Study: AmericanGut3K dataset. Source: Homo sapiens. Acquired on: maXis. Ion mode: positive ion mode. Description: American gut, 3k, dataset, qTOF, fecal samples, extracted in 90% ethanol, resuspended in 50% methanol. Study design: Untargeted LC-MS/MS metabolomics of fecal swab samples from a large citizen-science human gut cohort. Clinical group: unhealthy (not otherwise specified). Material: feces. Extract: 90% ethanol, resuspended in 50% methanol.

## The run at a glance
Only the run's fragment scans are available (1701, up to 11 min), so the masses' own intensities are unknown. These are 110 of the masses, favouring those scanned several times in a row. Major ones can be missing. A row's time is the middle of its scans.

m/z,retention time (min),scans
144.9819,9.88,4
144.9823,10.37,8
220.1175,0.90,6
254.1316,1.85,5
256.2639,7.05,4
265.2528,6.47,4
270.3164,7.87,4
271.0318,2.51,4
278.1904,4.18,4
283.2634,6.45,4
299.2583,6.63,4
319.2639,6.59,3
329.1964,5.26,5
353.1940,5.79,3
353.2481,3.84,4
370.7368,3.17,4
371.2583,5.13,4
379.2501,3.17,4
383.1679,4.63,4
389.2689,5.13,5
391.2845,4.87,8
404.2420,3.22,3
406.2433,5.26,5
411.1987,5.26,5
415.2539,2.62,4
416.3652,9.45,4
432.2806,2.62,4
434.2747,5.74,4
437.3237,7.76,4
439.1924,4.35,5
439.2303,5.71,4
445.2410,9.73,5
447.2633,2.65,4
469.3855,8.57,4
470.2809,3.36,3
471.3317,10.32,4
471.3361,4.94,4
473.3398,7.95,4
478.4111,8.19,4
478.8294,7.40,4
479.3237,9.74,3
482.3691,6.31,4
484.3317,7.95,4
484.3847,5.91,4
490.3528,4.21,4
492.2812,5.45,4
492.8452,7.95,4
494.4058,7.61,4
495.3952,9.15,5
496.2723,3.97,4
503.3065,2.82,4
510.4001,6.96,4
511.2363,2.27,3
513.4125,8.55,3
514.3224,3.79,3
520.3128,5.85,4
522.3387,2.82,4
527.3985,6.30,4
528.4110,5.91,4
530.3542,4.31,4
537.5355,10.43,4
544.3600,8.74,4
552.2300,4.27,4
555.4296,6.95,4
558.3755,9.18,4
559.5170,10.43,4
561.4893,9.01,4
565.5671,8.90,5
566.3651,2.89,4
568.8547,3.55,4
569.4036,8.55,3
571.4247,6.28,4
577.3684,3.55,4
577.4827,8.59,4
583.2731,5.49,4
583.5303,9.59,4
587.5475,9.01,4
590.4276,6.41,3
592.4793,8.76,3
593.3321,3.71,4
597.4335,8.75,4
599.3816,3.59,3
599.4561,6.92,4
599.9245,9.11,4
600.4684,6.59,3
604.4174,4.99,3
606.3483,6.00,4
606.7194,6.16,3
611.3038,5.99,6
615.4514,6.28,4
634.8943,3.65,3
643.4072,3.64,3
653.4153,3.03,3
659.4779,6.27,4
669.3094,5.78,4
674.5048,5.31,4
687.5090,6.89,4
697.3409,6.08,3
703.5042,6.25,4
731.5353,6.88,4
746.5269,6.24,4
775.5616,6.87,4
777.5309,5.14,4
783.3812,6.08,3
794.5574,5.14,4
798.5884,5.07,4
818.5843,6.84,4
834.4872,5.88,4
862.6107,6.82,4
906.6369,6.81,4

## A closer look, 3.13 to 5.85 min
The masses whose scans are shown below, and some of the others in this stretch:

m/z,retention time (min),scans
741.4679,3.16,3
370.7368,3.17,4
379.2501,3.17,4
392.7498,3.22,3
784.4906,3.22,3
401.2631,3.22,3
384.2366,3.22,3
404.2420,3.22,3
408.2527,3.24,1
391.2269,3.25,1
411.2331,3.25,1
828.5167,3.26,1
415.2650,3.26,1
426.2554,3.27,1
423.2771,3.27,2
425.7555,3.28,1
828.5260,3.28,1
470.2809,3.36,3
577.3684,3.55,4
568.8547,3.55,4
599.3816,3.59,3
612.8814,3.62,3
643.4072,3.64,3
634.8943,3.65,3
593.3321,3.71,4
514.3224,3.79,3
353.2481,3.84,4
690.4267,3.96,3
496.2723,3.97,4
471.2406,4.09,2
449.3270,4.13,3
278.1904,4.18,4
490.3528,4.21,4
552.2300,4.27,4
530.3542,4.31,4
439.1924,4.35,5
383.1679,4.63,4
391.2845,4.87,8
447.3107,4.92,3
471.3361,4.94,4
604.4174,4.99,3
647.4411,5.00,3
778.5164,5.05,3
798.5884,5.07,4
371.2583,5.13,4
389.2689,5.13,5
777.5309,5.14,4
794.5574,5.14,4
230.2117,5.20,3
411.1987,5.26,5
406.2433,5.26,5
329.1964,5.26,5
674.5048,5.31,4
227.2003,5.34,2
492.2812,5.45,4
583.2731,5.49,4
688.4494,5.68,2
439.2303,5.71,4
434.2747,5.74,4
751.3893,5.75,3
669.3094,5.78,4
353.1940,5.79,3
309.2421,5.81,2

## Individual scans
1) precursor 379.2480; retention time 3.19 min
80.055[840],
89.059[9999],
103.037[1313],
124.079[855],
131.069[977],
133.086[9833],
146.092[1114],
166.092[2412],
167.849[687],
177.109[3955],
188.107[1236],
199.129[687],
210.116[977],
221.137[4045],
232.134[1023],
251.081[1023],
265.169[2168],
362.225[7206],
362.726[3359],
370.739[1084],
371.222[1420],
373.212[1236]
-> Best ion formula, uncertain: C22H35O5+. A better scan would help confirm this.

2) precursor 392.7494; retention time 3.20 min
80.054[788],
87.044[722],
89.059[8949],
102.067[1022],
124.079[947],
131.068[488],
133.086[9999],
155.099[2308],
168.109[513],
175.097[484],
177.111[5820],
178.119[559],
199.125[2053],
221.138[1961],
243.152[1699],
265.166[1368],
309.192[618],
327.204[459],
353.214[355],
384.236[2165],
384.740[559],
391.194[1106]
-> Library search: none. No formula scored well. Small ions: 133.086 C6H13O3+, 89.059 C4H9O2+, 87.044 C4H7O2+. Possible markers: 133.086 (polyethylene glycol unit), 89.059 (polyethylene glycol unit).

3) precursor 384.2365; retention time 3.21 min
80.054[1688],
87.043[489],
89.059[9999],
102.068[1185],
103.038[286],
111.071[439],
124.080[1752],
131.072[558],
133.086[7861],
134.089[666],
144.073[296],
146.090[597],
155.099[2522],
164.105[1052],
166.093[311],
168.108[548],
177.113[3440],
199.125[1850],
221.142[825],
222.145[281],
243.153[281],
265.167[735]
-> Best ion formula, uncertain: C20H34NO6+. A better scan would help confirm this. Estimated probability 0.83.
Assigned peaks: 89.059: C4H9O2+; 133.086: C6H13O3+; 177.113: C8H17O4+

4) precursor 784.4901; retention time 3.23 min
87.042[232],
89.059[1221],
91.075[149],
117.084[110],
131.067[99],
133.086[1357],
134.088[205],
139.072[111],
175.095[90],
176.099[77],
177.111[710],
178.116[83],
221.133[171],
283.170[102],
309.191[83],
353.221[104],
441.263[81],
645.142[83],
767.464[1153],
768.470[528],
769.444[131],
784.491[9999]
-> [M+NH4]+ of C34H70O18, probably HO-PEG17-OH, OCCOCCOCCOCCOCCOCCOCCOCCOCCOCCOCCOCCOCCOCCOCCOCCOCCO. Estimated probability 0.78. Class: Organooxygen compounds.
Possible structures for C34H70O18 [M+NH4]+ (probability): 0.78 HO-PEG17-OH, OCCOCCOCCOCCOCCOCCOCCOCCOCCOCCOCCOCCOCCOCCOCCOCCOCCO; 0.22 not listed
Assigned peaks: 89.059: C4H9O2+ (*CCOCCO); 91.075: C4H11O2+ (*CCOCCO); 133.086: C6H13O3+ (*CCOCCOCCO); 177.111: C8H17O4+ (*CCOCCOCCOCCO); 221.133: C17H17+; 283.170: C19H23O2+; 309.191: C14H29O7+ (*CCOCCOCCOCCOCCOCCOCCO); 767.464: C34H71O18+ (loss of NH3); 784.491: C34H74NO18+ precursor

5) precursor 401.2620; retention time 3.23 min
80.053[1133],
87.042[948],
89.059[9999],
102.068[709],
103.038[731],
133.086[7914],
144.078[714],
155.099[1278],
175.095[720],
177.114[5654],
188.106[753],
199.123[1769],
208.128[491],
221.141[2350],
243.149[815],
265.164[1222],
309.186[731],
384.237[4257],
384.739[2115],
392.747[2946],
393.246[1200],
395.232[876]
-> Best ion formula, uncertain: C20H37N2O6+. A better scan would help confirm this. Estimated probability 0.62.
Assigned peaks: 89.059: C4H9O2+; 103.038: C4H7O3+; 133.086: C6H13O3+; 175.095: C8H15O4+; 177.114: C11H15NO+•; 188.106: C12H14NO+; 199.123: C13H15N2+; 221.141: C13H19NO2+•; 265.164: C12H25O6+; 384.237: C20H34NO6+ (loss of NH3)

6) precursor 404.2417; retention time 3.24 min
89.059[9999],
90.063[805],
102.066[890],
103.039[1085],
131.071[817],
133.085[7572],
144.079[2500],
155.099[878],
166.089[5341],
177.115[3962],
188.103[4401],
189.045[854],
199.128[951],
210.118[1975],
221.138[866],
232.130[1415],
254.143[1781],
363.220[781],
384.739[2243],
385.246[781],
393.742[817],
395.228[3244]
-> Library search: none. No formula scored well. Small ions: 103.039 C4H7O3+, 89.059 C4H9O2+. Possible markers: 89.059 (polyethylene glycol unit).

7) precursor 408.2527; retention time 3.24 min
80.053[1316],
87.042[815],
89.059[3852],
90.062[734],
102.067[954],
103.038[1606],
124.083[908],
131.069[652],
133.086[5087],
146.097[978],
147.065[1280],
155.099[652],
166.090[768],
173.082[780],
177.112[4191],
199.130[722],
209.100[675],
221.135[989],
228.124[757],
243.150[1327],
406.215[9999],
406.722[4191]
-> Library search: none. No formula scored well. Small ions: 146.097 C10H12N+, 103.038 C4H7O3+, 89.059 C4H9O2+. Possible markers: 89.059 (polyethylene glycol unit).

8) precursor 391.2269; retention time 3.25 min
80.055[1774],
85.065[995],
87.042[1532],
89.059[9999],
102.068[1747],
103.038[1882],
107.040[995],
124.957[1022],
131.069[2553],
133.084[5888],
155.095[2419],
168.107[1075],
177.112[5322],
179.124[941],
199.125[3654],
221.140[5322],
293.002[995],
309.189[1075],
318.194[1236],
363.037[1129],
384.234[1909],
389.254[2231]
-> Reads as magnesium adduct ion (MgC14H36N2O7Na+). Estimated probability 0.58.

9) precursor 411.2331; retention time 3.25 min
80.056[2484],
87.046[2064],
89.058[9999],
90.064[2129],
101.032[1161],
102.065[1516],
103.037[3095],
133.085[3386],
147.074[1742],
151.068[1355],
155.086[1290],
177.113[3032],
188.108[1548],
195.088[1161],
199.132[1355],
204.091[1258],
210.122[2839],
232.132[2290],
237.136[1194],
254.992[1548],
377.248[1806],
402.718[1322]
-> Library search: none. No formula scored well. Small ions: 155.086 C12H11+, 102.065 C3H8N3O+.

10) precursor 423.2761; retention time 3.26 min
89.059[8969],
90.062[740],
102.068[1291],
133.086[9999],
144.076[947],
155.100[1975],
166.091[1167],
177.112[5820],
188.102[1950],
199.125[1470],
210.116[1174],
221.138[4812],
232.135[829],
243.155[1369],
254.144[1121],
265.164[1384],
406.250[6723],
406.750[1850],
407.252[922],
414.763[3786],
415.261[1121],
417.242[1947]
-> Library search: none. No formula scored well. Neutral losses: NH3 to 406.250. Small ions: 144.076 C5H10N3O2+, 89.059 C4H9O2+. Possible markers: 89.059 (polyethylene glycol unit).

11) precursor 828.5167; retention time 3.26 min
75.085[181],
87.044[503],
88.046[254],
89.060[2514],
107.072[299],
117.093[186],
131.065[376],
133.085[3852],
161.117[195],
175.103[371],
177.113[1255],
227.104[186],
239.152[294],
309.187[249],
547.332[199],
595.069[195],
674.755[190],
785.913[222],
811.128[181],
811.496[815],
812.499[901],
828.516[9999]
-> Tentatively OCCOCCOCCOCCOCCOCCOCCOCCOCCOCCOCCOCCOCCOCCOCCOCCOCCOCCO (C36H74O19, [M+NH4]+). A better scan would help confirm this. Estimated probability 0.68.
Possible structures for C36H74O19 [M+NH4]+ (probability): 0.68 OCCOCCOCCOCCOCCOCCOCCOCCOCCOCCOCCOCCOCCOCCOCCOCCOCCOCCO; 0.32 not listed
Assigned peaks: 87.044: C4H7O2+; 89.060: C4H9O2+; 133.085: C6H13O3+; 161.117: C8H17O3+; 547.332: C24H51O13+; 828.516: C36H78NO19+ precursor

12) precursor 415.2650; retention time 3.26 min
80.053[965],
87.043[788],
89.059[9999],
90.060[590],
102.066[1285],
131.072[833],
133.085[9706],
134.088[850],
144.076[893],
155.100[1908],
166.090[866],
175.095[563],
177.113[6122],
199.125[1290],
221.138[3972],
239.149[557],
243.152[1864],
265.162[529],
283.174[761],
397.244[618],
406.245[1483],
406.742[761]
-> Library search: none. No formula scored well. Small ions: 89.059 C4H9O2+, 87.043 C4H7O2+. Possible markers: 89.059 (polyethylene glycol unit).

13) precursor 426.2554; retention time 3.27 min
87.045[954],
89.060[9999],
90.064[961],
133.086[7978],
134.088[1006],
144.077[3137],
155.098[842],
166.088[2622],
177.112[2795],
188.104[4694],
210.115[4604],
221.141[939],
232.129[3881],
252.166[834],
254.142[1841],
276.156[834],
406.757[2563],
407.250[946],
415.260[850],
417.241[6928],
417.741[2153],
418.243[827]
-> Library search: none. No formula scored well. Small ions: 89.060 C4H9O2+, 87.045 C4H7O2+. Possible markers: 89.060 (polyethylene glycol unit).

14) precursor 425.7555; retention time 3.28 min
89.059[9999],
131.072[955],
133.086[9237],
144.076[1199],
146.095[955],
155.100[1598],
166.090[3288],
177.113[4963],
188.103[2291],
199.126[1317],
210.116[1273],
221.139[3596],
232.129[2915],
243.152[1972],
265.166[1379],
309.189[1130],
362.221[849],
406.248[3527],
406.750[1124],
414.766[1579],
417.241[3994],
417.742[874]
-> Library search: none. No formula scored well. Small ions: 144.076 C5H10N3O2+, 133.086 C6H13O3+, 89.059 C4H9O2+. Possible markers: 133.086 (polyethylene glycol unit), 89.059 (polyethylene glycol unit).

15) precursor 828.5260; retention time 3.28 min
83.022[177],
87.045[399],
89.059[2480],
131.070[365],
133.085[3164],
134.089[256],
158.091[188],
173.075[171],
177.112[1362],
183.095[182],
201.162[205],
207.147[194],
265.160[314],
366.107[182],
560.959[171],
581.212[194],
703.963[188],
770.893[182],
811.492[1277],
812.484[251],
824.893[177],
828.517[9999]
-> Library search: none. No formula scored well. Small ions: 89.059 C4H9O2+, 87.045 C4H7O2+. Possible markers: 89.059 (polyethylene glycol unit).

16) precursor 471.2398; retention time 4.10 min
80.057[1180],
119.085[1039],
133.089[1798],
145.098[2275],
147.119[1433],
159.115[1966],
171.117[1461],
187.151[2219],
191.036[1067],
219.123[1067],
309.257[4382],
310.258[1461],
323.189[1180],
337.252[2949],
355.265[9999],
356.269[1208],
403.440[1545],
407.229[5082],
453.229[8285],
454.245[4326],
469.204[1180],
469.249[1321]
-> The ion is C24H39O7S+. Estimated probability 0.94.
Assigned peaks: 119.085: C9H11+; 171.117: C13H15+; 187.151: C11H23S+; 191.036: C7H11O4S+; 219.123: C10H19O5+; 309.257: C23H33+; 323.189: C15H31O5S+; 355.265: C21H39O2S+; 453.229: C24H37O6S+ (loss of H2O)

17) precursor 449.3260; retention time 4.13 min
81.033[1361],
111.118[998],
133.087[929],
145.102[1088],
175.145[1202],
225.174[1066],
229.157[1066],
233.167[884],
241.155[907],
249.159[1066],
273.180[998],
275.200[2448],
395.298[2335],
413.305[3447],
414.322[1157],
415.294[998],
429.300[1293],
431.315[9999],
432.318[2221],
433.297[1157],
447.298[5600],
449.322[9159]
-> The ion is C27H45O5+. Estimated probability 0.92.
Assigned peaks: 81.033: C5H5O+; 145.102: C11H13+; 275.200: C18H27O2+; 413.305: C27H41O3+ (loss of 2 H2O); 431.315: C27H43O4+ (loss of H2O); 449.322: C27H45O5+ precursor

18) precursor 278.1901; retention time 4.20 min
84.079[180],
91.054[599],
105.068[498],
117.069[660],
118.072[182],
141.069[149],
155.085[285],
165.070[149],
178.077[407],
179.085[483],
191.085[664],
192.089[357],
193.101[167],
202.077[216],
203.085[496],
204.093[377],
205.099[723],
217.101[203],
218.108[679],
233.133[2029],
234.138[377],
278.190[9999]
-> The ion is C20H24N+. Estimated probability 1.00. Class: Dibenzocycloheptenes.
Assigned peaks: 91.054: C7H7+; 141.069: C11H9+; 155.085: C12H11+; 165.070: C13H9+; 178.077: C14H10+•; 179.085: C14H11+ (loss of C6H13N); 191.085: C15H11+ (loss of C5H13N); 193.101: C15H13+ (loss of C5H11N); 204.093: C16H12+•; 218.108: C17H14+•; 233.133: C18H17+ (loss of C2H7N); 278.190: C20H24N+ precursor

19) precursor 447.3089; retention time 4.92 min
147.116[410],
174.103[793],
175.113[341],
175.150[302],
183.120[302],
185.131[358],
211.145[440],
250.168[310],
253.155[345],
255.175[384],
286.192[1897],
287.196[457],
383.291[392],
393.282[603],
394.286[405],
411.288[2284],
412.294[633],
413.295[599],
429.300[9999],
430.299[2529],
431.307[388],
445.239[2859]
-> The ion is C27H43O5+. Estimated probability 0.99. Class: Steroids and steroid derivatives.
Assigned peaks: 147.116: C11H15+; 286.192: C19H26O2+•; 411.288: C27H39O3+ (loss of 2 H2O); 429.300: C27H41O4+ (loss of H2O)

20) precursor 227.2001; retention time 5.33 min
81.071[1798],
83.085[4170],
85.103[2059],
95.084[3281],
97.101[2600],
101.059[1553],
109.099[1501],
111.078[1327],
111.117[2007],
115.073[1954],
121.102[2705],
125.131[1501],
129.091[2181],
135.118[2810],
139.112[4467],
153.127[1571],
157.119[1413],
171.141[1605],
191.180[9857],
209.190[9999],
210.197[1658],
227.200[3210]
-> The ion is C14H27O2+. Estimated probability 1.00.
Assigned peaks: 83.085: C6H11+; 95.084: C7H11+; 97.101: C7H13+; 101.059: C5H9O2+; 111.117: C8H15+; 125.131: C9H17+; 129.091: C7H13O2+ (loss of C7H14); 139.112: C9H15O+ (loss of C5H12O); 153.127: C10H17O+ (loss of C4H10O); 191.180: C14H23+ (loss of 2 H2O); 209.190: C14H25O+ (loss of H2O); 227.200: C14H27O2+ precursor

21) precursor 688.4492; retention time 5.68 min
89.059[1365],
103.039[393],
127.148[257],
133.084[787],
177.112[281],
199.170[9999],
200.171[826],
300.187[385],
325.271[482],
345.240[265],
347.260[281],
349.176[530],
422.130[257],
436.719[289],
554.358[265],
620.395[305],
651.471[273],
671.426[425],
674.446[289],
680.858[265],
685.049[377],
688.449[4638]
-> Likely formula C32H62O14 ([M+NH4]+, ion C32H66NO14+). Estimated probability 0.92. Class: Carboxylic acids and derivatives.
Possible structures for C32H62O14 [M+NH4]+ (probability): 0.50 CCCCCCCCCC(=O)OCCOCCOCCOCCOCCOCCOCCOCCOCCOCCOCC(=O)O; 0.05 CCCCCCCCCC(=O)OCCOC(=O)COCCOCCOCCOCCOCCOCCOCCOCCOCCO (in silico); 0.45 not listed
Assigned peaks: 89.059: C4H9O2+; 199.170: C12H23O2+; 688.449: C32H66NO14+ precursor

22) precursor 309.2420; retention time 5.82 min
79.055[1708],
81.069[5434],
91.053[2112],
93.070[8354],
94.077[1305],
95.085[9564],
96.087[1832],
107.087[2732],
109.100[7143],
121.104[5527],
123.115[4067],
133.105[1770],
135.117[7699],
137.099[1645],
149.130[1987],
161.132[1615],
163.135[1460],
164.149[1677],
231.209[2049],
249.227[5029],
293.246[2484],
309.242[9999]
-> The ion is C19H33O3+. Estimated probability 1.00.
Assigned peaks: 81.069: C6H9+; 91.053: C7H7+; 93.070: C7H9+; 95.085: C7H11+; 109.100: C8H13+; 135.117: C10H15+; 161.132: C12H17+; 231.209: C17H27+ (loss of C2H6O3); 309.242: C19H33O3+ precursor

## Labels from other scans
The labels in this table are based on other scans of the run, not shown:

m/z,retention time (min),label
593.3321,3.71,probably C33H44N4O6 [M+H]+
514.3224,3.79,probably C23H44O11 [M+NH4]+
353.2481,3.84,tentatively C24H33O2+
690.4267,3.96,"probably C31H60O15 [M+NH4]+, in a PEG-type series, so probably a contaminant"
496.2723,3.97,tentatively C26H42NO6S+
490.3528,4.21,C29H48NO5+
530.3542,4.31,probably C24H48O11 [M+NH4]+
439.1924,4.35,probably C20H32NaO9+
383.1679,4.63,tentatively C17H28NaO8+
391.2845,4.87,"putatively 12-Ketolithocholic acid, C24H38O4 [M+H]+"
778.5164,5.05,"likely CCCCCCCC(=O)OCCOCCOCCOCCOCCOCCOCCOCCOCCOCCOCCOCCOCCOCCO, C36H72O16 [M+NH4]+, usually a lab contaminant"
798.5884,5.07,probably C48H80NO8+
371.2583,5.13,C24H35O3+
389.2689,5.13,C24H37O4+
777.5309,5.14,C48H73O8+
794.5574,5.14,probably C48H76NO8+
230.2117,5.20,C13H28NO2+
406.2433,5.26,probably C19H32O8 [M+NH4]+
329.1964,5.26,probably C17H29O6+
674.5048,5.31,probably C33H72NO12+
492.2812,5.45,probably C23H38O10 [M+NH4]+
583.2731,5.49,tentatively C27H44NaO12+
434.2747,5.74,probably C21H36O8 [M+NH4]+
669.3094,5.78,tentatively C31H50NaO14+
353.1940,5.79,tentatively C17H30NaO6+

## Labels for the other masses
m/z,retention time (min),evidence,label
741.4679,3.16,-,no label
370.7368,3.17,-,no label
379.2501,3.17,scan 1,"tentatively C22H35O5+, in a PEG-type series, so probably a contaminant"
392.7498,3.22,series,"probably a PEG-type polymer or detergent, in a series with steps of C2H4O"
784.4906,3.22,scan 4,"likely HO-PEG17-OH, C34H70O18 [M+NH4]+, usually a lab contaminant"
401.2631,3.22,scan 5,tentatively C20H37N2O6+
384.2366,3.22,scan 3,tentatively C20H34NO6+
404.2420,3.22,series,"probably a PEG-type polymer or detergent, in a series with steps of C2H4O"
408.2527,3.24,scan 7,no label
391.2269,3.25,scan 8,probably a magnesium adduct ion
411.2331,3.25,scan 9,no label
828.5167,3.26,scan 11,"tentatively OCCOCCOCCOCCOCCOCCOCCOCCOCCOCCOCCOCCOCCOCCOCCOCCOCCOCCO, C36H74O19 [M+NH4]+, usually a lab contaminant"
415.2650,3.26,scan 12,no label
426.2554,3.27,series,"probably a PEG-type polymer or detergent, in a series with steps of C2H4O"
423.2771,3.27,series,"probably a PEG-type polymer or detergent, in a series with steps of C2H4O"
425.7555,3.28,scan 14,no label
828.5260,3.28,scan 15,no label
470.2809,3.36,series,"probably a PEG-type polymer or detergent, in a series with steps of C2H4O"
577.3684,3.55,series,"probably a PEG-type polymer or detergent, in a series with steps of C2H4O"
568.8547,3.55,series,"probably a PEG-type polymer or detergent, in a series with steps of C2H4O"
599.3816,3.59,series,"probably a PEG-type polymer or detergent, in a series with steps of C2H4O"
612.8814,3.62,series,"probably a PEG-type polymer or detergent, in a series with steps of C2H4O"
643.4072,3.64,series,"probably a PEG-type polymer or detergent, in a series with steps of C2H4O"
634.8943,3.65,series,"probably a PEG-type polymer or detergent, in a series with steps of C2H4O"
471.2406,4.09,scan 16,C24H39O7S+
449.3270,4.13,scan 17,C27H45O5+
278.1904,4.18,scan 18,C20H24N+
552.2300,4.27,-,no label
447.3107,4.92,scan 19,C27H43O5+
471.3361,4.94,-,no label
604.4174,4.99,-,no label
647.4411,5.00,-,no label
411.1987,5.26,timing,probably [M+Na]+ of the molecule that gives 406.2433 (C19H32O8)
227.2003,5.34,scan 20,C14H27O2+
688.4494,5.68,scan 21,"probably C32H62O14 [M+NH4]+, in a PEG-type series, so probably a contaminant"
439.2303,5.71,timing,probably [M+Na]+ of the molecule that gives 434.2747 (C21H36O8)
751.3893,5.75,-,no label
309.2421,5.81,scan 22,C19H33O3+

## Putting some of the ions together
- At 5.26 min, 2 masses probably come from one molecule, C19H32O8: 406.2433 [M+NH4]+ and 411.1987 [M+Na]+.
- At 5.74 min, 2 masses probably come from one molecule, C21H36O8: 434.2747 [M+NH4]+ and 439.2303 [M+Na]+.